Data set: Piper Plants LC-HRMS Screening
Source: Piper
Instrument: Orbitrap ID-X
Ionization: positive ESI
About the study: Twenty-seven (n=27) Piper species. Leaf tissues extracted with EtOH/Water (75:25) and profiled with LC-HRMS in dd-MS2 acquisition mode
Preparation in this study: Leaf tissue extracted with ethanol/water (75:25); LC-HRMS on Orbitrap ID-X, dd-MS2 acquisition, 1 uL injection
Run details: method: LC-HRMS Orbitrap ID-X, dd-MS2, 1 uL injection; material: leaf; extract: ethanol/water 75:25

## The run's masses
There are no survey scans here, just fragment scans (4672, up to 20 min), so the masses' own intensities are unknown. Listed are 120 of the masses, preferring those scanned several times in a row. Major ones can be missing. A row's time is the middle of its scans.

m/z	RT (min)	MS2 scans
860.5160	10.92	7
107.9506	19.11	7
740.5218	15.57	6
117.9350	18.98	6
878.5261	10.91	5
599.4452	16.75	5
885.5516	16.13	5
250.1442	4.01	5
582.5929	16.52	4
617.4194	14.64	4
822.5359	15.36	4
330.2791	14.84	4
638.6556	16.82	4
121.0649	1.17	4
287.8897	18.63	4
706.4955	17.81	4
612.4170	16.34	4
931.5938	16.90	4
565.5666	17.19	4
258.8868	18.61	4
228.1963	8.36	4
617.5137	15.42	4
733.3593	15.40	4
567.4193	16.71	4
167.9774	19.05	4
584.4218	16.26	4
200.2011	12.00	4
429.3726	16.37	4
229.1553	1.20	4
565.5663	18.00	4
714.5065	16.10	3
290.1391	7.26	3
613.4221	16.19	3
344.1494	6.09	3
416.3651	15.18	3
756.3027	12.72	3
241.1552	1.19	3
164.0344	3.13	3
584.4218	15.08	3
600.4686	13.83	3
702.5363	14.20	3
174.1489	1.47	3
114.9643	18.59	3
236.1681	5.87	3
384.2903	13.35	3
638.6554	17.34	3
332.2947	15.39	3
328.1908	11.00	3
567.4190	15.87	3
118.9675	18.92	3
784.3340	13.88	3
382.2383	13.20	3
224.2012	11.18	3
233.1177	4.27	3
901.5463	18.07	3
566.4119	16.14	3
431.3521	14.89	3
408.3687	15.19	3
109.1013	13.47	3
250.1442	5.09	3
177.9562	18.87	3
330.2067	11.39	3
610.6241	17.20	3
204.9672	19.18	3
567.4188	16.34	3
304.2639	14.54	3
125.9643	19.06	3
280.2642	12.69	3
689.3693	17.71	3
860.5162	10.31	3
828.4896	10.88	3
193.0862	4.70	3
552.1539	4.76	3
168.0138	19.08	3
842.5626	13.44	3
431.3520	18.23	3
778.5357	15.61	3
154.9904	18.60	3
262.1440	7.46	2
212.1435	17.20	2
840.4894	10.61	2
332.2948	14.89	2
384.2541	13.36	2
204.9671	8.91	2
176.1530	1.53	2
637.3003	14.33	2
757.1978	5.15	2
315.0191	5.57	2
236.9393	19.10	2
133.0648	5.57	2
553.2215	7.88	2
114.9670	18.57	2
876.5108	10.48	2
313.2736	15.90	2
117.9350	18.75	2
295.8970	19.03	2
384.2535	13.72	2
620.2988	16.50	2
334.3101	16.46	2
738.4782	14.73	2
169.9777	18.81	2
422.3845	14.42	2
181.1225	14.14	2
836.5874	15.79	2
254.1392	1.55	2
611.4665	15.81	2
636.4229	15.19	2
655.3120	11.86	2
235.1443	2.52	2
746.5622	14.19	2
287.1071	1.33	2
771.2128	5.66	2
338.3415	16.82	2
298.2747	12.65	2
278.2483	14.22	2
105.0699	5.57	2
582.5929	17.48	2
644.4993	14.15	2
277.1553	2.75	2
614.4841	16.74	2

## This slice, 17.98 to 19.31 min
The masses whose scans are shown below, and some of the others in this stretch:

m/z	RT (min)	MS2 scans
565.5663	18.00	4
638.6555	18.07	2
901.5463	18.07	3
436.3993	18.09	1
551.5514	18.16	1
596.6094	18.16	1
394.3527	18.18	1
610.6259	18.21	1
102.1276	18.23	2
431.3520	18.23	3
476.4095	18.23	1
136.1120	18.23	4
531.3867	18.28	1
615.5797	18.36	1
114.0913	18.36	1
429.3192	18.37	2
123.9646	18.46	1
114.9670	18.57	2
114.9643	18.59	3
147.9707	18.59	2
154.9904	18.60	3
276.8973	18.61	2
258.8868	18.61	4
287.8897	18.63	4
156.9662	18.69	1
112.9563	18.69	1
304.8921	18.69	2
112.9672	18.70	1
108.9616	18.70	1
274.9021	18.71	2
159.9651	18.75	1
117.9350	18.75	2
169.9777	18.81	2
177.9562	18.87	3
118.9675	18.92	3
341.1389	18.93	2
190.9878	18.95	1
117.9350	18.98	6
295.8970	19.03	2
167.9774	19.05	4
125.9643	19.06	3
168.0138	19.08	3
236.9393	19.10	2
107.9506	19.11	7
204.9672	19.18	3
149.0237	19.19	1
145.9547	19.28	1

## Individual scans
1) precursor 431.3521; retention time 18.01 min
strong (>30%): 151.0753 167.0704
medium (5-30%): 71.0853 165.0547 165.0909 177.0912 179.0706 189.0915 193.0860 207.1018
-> The ion is C28H47O3+.
Peak formulas, by exact mass: 207.1018 C12H15O3+ | 193.0860 C11H13O3+ | 189.0915 C12H13O2+ | 179.0706 C10H11O3+ | 177.0912 C11H13O2+ | 167.0704 C9H11O3+ | 165.0909 C10H13O2+ | 165.0547 C9H9O3+ | 151.0753 C9H11O2+ | 71.0853 C5H11+

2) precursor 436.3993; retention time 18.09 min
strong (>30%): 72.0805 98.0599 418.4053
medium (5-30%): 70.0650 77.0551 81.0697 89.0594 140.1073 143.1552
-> By mass alone: 140.1073 C8H14NO+, 98.0599 C5H8NO+, 89.0594 C4H9O2+, 81.0697 C6H9+, 72.0805 C4H10N+, 70.0650 C4H8N+.

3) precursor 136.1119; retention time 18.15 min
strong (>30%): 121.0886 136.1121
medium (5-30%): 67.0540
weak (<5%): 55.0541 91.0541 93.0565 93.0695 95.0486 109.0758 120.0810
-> The ion is C9H14N+.
Peak formulas, by exact mass: 136.1121 C9H14N+ (precursor) | 121.0886 C8H11N+• | 120.0810 C8H10N+ | 93.0695 C7H9+ | 91.0541 C7H7+ | 67.0540 C5H7+ | 55.0541 C4H7+

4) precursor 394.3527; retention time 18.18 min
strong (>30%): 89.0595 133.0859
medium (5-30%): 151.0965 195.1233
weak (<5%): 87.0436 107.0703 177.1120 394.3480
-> Ion C21H48NO5+, likely [M+NH4]+ of C21H44O5; structure open. Likely class: Organooxygen compounds.
Possible structures for C21H44O5 [M+NH4]+ (probability): 2-[2-[2-(2-tridecoxyethoxy)ethoxy]ethoxy]ethanol, CCCCCCCCCCCCCOCCOCCOCCOCCO, p=13% | 2-[2-[2-(2-tridecan-7-yloxyethoxy)ethoxy]ethoxy]ethanol, CCCCCCC(CCCCCC)OCCOCCOCCOCCO, p=6% | CCCCCCCCCCCC(C)OCCOCCOCCOCCO (in silico), p=4% | none of these, p=77%
Peak formulas, by exact mass: 394.3480 C21H48NO5+ (precursor) | 195.1233 C8H19O5+ | 151.0965 C6H15O4+ | 107.0703 C4H11O3+

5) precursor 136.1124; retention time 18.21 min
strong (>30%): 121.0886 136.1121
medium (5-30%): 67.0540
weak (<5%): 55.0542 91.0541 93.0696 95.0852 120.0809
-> The ion is C9H14N+.
Peak formulas, by exact mass: 136.1121 C9H14N+ (precursor) | 121.0886 C8H11N+• | 120.0809 C8H10N+ | 95.0852 C7H11+ | 93.0696 C7H9+ | 91.0541 C7H7+ | 67.0540 C5H7+ | 55.0542 C4H7+

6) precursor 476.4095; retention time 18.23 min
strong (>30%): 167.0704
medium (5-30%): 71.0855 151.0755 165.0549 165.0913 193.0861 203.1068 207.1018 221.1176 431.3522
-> Best formula C30H53NO3 as [M+H]+; not identified further.
Peak formulas, by exact mass: 431.3522 C28H47O3+ | 221.1176 C13H17O3+ | 207.1018 C12H15O3+ | 203.1068 C13H15O2+ | 193.0861 C11H13O3+ | 167.0704 C9H11O3+ | 165.0913 C10H13O2+ | 165.0549 C9H9O3+ | 151.0755 C9H11O2+ | 71.0855 C5H11+

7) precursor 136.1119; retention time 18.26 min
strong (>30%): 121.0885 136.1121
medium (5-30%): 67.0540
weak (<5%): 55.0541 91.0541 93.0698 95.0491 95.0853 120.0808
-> The ion is C9H14N+.
Peak formulas, by exact mass: 136.1121 C9H14N+ (precursor) | 121.0885 C8H11N+• | 120.0808 C8H10N+ | 93.0698 C7H9+ | 91.0541 C7H7+ | 67.0540 C5H7+ | 55.0541 C4H7+

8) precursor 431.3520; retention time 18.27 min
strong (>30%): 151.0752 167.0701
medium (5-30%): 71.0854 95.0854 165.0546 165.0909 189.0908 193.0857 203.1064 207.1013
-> The ion is C28H47O3+. Likely class: Prenol lipids.
Peak formulas, by exact mass: 207.1013 C12H15O3+ | 203.1064 C13H15O2+ | 193.0857 C11H13O3+ | 189.0908 C12H13O2+ | 167.0701 C9H11O3+ | 165.0909 C10H13O2+ | 165.0546 C9H9O3+ | 151.0752 C9H11O2+ | 95.0854 C7H11+ | 71.0854 C5H11+

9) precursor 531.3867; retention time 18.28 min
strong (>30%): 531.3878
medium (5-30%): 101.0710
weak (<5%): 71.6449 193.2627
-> Ion formula probably C27H56NaO8+. This ion alone may not settle the call.

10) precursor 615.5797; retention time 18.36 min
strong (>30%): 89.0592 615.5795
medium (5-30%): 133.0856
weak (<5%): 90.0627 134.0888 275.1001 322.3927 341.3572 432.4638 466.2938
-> By mass alone: 133.0856 C6H13O3+, 89.0592 C4H9O2+.

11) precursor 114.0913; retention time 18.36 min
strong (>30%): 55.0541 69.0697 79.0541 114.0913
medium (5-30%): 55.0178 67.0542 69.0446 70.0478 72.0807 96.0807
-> The ion is C6H12NO+.
Peak formulas, by exact mass: 114.0913 C6H12NO+ (precursor) | 96.0807 C6H10N+ | 79.0541 C6H7+ | 72.0807 C4H10N+ | 69.0697 C5H9+ | 67.0542 C5H7+ | 55.0541 C4H7+ | 55.0178 C3H3O+

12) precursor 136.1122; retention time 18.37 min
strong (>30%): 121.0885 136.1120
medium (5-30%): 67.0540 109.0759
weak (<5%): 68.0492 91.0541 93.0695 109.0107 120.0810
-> The ion is C9H14N+.
Peak formulas, by exact mass: 136.1120 C9H14N+ (precursor) | 121.0885 C8H11N+• | 68.0492 C4H6N+ | 67.0540 C5H7+

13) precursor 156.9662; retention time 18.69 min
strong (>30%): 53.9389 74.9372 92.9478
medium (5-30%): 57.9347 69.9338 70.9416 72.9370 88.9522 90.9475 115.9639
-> Reads as inorganic or metal-containing ion.

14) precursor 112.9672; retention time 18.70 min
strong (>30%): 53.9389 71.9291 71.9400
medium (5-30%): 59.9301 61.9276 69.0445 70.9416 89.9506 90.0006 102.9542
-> Reads as inorganic or metal-containing ion.

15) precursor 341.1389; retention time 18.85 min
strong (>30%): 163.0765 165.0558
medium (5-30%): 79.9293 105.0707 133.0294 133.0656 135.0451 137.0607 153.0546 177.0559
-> Ion formula probably C20H21O5+. The call may need more than this one scan.

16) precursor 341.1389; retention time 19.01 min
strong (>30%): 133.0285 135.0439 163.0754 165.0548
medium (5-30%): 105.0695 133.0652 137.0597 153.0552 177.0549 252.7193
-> The ion is C20H21O5+.
Peak formulas, by exact mass: 177.0549 C10H9O3+ | 165.0548 C9H9O3+ | 163.0754 C10H11O2+ | 153.0552 C8H9O3+ | 137.0597 C8H9O2+ | 135.0439 C8H7O2+ | 133.0652 C9H9O+ | 133.0285 C8H5O2+ | 105.0695 C8H9+

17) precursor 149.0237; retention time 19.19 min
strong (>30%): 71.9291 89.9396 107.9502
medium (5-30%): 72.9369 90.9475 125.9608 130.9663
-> Reads as inorganic or metal-containing ion.

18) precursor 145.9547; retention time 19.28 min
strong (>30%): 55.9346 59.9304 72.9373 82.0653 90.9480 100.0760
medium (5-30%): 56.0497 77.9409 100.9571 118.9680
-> Reads as inorganic or metal-containing ion.

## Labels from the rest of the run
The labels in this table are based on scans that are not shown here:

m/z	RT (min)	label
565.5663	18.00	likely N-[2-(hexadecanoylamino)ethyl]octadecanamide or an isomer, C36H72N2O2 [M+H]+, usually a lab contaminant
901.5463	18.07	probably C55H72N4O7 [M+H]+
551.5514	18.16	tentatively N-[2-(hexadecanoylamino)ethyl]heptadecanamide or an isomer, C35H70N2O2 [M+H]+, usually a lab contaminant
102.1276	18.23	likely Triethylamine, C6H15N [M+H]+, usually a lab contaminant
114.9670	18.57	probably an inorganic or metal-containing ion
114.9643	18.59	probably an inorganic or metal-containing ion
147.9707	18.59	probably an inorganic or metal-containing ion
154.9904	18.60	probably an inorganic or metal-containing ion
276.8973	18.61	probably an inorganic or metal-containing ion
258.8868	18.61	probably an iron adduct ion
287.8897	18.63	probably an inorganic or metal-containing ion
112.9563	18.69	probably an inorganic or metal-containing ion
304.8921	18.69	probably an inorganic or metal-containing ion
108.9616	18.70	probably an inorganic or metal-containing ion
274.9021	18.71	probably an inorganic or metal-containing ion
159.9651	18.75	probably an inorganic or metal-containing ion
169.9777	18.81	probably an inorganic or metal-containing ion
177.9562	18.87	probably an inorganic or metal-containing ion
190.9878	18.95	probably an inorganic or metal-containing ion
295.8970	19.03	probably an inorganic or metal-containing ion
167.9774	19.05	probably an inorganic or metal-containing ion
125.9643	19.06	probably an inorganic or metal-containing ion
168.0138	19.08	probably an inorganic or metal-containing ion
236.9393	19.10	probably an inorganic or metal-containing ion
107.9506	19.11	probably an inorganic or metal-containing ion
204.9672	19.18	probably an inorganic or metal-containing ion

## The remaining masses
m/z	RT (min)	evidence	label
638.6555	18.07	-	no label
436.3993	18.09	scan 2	no label
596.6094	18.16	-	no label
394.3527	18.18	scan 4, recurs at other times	probably C21H44O5 [M+NH4]+ (perhaps background, or a peak's tail)
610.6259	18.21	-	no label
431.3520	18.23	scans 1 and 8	C28H47O3+
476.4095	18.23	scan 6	probably C30H53NO3 [M+H]+
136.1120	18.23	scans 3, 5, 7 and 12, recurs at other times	C9H14N+ (perhaps background, or a peak's tail)
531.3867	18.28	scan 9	tentatively C27H56NaO8+
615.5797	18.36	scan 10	no label
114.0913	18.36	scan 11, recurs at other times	C6H12NO+ (perhaps background, or a peak's tail)
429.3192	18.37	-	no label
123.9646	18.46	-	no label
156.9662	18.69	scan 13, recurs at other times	probably an inorganic or metal-containing ion (perhaps background, or a peak's tail)
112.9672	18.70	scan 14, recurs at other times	probably an inorganic or metal-containing ion (perhaps background, or a peak's tail)
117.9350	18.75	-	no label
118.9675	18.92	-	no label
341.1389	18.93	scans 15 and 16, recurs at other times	tentatively C20H21O5+ (perhaps background, or a peak's tail)
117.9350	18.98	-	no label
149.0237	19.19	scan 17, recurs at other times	probably an inorganic or metal-containing ion (perhaps background, or a peak's tail)
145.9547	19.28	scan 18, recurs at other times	probably an inorganic or metal-containing ion (perhaps background, or a peak's tail)